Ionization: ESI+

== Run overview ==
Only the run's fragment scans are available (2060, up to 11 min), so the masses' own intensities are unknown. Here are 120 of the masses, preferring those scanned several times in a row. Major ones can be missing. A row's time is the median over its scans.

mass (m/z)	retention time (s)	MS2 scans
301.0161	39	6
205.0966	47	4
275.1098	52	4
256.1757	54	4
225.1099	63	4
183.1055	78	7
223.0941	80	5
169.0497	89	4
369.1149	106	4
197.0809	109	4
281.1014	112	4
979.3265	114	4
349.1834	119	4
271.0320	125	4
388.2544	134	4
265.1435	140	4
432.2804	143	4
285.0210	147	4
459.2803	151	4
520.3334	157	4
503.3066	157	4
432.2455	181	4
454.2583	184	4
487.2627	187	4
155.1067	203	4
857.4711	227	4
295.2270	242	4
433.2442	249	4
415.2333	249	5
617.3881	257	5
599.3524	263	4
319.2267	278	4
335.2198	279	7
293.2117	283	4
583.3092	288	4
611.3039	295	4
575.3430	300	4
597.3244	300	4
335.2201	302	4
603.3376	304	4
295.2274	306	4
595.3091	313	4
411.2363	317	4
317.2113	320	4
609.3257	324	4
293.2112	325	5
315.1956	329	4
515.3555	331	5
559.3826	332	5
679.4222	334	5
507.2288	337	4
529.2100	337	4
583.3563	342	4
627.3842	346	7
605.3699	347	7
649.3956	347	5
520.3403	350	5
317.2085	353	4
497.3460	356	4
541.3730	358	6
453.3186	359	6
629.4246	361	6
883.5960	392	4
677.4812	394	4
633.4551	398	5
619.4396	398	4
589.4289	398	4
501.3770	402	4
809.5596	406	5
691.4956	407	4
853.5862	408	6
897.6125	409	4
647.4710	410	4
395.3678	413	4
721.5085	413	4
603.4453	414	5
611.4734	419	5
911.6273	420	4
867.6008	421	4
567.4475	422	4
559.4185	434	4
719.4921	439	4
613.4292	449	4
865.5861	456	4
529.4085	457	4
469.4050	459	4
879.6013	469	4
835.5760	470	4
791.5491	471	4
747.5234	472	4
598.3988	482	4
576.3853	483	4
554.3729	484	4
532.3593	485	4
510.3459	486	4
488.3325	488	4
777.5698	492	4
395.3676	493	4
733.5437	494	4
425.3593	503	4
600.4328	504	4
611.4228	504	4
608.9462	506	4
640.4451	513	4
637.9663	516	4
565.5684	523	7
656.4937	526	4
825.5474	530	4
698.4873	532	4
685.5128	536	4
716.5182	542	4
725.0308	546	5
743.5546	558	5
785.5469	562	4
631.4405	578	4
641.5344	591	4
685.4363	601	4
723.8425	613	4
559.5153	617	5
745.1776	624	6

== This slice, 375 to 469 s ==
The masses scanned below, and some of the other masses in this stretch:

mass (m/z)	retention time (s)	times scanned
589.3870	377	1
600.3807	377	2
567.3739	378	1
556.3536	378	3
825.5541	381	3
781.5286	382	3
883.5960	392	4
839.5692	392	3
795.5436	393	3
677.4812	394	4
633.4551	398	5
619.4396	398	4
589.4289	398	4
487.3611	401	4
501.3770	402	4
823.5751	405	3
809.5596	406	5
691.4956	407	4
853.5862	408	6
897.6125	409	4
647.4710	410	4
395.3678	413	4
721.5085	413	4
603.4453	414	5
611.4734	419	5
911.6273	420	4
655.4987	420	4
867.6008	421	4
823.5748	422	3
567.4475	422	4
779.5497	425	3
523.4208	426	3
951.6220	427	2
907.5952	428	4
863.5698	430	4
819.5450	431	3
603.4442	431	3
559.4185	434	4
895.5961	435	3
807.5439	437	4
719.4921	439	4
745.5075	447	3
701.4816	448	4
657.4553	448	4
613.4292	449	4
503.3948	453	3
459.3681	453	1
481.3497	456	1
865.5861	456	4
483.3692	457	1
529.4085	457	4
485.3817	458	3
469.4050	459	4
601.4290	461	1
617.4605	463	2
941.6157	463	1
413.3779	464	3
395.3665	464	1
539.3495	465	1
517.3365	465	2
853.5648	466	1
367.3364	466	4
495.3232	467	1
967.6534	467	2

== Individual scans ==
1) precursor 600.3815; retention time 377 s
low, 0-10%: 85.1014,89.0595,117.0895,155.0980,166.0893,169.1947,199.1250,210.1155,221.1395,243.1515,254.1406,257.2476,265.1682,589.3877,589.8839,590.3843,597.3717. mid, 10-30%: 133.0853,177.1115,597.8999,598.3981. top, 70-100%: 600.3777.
Low-mass fragments fit 169.1947 C12H25+, 89.0595 C4H9O2+, 85.1014 C6H13+. Often a marker: 89.0595 (polyethylene glycol unit); isomers are possible.

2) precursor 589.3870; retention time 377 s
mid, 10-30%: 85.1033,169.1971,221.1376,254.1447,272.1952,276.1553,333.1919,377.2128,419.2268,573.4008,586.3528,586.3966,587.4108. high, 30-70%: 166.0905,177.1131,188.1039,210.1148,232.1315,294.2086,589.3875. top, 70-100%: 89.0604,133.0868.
Unassigned.

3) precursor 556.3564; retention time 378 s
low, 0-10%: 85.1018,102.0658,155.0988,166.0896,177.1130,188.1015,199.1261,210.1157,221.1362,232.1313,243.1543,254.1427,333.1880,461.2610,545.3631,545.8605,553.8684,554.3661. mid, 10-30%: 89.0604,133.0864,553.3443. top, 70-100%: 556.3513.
Low-mass fragments fit 133.0864 C6H13O3+, 102.0658 C3H8N3O+, 85.1018 C6H13+. Often a marker: 133.0864 (polyethylene glycol unit); isomers are possible.

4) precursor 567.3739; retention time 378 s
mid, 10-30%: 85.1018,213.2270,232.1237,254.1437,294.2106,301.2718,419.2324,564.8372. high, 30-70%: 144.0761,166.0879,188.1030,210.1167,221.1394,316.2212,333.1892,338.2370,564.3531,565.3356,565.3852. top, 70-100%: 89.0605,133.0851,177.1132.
Low-mass fragments fit 144.0761 C5H10N3O2+, 85.1018 C6H13+.

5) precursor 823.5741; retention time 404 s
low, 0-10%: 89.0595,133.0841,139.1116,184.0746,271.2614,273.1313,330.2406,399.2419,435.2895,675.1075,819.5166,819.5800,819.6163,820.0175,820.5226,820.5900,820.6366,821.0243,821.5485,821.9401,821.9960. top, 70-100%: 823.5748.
Low-mass fragments fit 139.1116 C9H15O+, 89.0595 C4H9O2+. Often a marker: 89.0595 (polyethylene glycol unit); isomers are possible.

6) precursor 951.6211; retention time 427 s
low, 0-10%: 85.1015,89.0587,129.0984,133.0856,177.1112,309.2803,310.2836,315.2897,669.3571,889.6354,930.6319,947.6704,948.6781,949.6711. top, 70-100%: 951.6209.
Low-mass fragments fit 133.0856 C6H13O3+, 85.1015 C6H13+. Often a marker: 133.0856 (polyethylene glycol unit); isomers are possible.

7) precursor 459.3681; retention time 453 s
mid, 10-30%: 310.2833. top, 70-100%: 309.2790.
A weak lead: FA 18:1 ester of tetraethylene glycol, C26H50O6, [M+H]+. This scan alone may not settle the call. Confidence 0.53.
Annotated peaks:
309.2790: C20H37O2+

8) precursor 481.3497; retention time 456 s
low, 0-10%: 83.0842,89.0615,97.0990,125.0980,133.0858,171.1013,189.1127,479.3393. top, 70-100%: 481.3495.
Appears at about the same time as scan 7, and together they fit one molecule, C26H50O6, as [M+H]+ there and [M+Na]+ here. The ion is then C26H50NaO6+.

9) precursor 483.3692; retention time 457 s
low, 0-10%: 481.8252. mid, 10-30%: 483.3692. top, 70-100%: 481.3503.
Best ion formula, uncertain: C28H51O6+. This scan alone may not settle the call.

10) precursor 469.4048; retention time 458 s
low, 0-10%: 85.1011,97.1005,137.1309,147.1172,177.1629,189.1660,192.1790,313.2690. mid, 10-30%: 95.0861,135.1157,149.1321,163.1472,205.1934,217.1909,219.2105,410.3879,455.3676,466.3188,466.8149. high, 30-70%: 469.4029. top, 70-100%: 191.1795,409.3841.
C32H53O2+; most likely C32H52O2 as [M+H]+. No structure assigned.

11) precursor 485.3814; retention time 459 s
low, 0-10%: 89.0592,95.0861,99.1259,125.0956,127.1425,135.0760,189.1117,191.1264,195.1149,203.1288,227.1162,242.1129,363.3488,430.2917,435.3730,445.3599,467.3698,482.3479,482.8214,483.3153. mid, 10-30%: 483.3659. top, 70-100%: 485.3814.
Best ion formula, uncertain: C26H54NaO6+. This scan alone may not settle the call.

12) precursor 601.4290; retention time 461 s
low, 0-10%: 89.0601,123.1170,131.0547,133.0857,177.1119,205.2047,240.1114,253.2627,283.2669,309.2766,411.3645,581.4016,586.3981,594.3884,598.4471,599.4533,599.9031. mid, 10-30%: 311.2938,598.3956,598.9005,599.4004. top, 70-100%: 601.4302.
Low-mass fragments fit 133.0857 C6H13O3+, 123.1170 C9H15+, 89.0601 C4H9O2+.

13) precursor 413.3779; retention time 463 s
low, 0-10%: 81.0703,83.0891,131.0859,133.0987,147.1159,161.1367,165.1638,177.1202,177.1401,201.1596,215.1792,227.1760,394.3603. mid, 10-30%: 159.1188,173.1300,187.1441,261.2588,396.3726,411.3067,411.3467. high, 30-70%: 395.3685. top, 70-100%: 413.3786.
Ion formula C29H49O+; adduct and structure open.

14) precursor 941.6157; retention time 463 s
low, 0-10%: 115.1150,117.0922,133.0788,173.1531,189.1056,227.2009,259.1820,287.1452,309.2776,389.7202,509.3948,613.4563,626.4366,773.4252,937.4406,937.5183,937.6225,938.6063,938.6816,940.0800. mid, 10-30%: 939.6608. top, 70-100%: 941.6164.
Best ion formula, uncertain: C46H94KO16+. This ion alone may not settle the call.

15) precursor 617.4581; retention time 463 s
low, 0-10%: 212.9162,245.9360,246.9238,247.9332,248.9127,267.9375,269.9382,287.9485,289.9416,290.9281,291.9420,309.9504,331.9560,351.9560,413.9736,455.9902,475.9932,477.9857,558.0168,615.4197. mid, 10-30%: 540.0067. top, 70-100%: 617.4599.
Best ion formula, uncertain: C32H66NaO9+. This ion alone may not settle the call.

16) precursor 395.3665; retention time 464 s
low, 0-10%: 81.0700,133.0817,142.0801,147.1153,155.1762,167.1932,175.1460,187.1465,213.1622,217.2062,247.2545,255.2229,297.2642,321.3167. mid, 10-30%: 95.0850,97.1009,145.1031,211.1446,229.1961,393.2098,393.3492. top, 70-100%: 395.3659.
Best ion formula, uncertain: C29H47+. This scan alone may not settle the call.

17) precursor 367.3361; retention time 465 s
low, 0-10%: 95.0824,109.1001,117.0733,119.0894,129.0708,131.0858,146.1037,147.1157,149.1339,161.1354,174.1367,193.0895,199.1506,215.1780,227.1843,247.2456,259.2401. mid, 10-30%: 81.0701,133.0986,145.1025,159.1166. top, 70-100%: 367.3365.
Ion formula C27H43+; adduct and structure open.

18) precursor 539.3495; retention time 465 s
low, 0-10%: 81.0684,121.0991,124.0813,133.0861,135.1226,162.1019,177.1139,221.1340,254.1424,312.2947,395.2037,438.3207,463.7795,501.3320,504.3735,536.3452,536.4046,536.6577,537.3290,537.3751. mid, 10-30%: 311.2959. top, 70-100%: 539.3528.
Low-mass fragments fit 162.1019 C9H12N3+, 133.0861 C6H13O3+. Often a marker: 133.0861 (polyethylene glycol unit); isomers are possible.

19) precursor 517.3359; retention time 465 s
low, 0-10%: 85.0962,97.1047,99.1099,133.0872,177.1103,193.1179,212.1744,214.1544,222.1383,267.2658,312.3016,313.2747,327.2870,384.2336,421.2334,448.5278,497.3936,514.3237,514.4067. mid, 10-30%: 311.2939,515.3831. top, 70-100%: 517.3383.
Best ion formula, uncertain: C27H49O9+. This scan alone may not settle the call.

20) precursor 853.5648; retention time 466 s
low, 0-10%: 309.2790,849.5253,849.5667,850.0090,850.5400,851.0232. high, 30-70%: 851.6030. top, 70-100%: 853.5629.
Best ion formula, uncertain: C42H86KO14+. This ion alone may not settle the call.

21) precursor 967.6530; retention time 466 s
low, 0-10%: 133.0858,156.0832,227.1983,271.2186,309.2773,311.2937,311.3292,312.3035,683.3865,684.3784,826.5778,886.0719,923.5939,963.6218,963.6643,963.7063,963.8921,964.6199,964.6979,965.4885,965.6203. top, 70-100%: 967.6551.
Best ion formula, uncertain: C48H96NaO17+. This ion alone may not settle the call.

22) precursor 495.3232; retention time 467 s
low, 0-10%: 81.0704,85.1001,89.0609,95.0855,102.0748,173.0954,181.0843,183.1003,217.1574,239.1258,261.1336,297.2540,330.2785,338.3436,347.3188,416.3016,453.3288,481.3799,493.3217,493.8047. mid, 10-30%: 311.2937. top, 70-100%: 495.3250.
Low-mass fragments fit 95.0855 C7H11+, 81.0704 C6H9+.

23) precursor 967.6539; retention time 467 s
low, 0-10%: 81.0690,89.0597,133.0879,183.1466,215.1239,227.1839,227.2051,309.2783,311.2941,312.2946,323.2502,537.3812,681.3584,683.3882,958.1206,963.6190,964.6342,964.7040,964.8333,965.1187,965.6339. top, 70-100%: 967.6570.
Best ion formula, uncertain: C48H96NaO17+. This ion alone may not settle the call.

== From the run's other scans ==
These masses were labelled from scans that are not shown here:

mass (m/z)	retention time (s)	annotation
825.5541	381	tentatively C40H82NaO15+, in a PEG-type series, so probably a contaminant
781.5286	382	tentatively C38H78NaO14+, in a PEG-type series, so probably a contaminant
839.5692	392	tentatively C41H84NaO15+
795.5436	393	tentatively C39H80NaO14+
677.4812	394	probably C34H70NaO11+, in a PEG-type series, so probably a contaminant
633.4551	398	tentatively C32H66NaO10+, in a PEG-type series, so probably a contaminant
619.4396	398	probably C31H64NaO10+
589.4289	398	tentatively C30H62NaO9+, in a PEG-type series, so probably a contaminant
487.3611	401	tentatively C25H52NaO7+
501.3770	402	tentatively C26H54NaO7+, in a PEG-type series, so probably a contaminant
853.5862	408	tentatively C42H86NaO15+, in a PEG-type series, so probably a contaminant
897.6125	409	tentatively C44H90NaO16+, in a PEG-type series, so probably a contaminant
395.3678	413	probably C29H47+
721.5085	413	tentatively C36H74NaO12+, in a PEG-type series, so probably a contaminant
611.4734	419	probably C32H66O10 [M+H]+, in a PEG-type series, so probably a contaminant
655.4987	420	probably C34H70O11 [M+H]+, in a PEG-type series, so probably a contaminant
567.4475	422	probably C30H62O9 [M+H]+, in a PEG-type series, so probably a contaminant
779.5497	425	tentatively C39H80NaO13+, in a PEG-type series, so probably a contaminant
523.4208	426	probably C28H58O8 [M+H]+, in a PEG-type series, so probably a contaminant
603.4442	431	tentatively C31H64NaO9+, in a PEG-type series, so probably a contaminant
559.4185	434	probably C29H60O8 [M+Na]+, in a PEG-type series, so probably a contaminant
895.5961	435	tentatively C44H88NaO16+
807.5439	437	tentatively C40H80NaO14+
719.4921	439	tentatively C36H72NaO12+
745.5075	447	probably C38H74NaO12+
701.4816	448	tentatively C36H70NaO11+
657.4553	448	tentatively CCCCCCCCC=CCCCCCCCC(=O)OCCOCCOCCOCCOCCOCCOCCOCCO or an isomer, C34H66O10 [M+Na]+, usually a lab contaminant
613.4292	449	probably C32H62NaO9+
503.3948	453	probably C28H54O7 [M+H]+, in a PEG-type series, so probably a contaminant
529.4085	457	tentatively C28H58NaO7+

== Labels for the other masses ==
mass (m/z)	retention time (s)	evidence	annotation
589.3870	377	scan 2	unlabelled
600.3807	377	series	likely an ethoxylated polymer, one of a series with steps of C2H4O
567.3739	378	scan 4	unlabelled
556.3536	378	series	likely an ethoxylated polymer, one of a series with steps of C2H4O
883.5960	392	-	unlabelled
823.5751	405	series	likely an ethoxylated polymer, one of a series with steps of C2H4O
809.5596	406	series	likely an ethoxylated polymer, one of a series with steps of C2H4O
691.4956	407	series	likely an ethoxylated polymer, one of a series with steps of C2H4O
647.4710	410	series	likely an ethoxylated polymer, one of a series with steps of C2H4O
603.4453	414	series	likely an ethoxylated polymer, one of a series with steps of C2H4O
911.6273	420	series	likely an ethoxylated polymer, one of a series with steps of C2H4O
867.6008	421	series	likely an ethoxylated polymer, one of a series with steps of C2H4O
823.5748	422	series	likely an ethoxylated polymer, one of a series with steps of C2H4O
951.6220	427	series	likely an ethoxylated polymer, one of a series with steps of C2H4O
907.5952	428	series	likely an ethoxylated polymer, one of a series with steps of C2H4O
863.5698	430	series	likely an ethoxylated polymer, one of a series with steps of C2H4O
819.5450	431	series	likely an ethoxylated polymer, one of a series with steps of C2H4O
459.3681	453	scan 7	tentatively FA 18:1 ester of tetraethylene glycol, C26H50O6 [M+H]+, usually a lab contaminant
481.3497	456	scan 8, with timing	probably [M+Na]+ of the molecule that gives 459.3681 (tentatively FA 18:1 ester of tetraethylene glycol), usually a lab contaminant
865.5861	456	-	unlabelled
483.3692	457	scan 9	tentatively C28H51O6+
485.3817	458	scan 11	tentatively C26H54NaO6+
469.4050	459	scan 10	probably C32H52O2 [M+H]+
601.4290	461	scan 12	unlabelled
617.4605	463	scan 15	tentatively C32H66NaO9+
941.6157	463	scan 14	tentatively C46H94KO16+
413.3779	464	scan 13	probably C29H49O+
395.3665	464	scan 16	tentatively C29H47+
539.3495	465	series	likely an ethoxylated polymer, one of a series with steps of C2H4O
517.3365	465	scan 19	tentatively C27H49O9+, in a PEG-type series, so probably a contaminant
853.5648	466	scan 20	tentatively C42H86KO14+
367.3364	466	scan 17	probably C27H43+
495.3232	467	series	likely an ethoxylated polymer, one of a series with steps of C2H4O
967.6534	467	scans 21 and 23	tentatively C48H96NaO17+

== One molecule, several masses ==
- At 453 s, 2 masses probably come from one molecule, tentatively FA 18:1 ester of tetraethylene glycol (C26H50O6), usually a lab contaminant: 459.3681 [M+H]+ and 481.3497 [M+Na]+.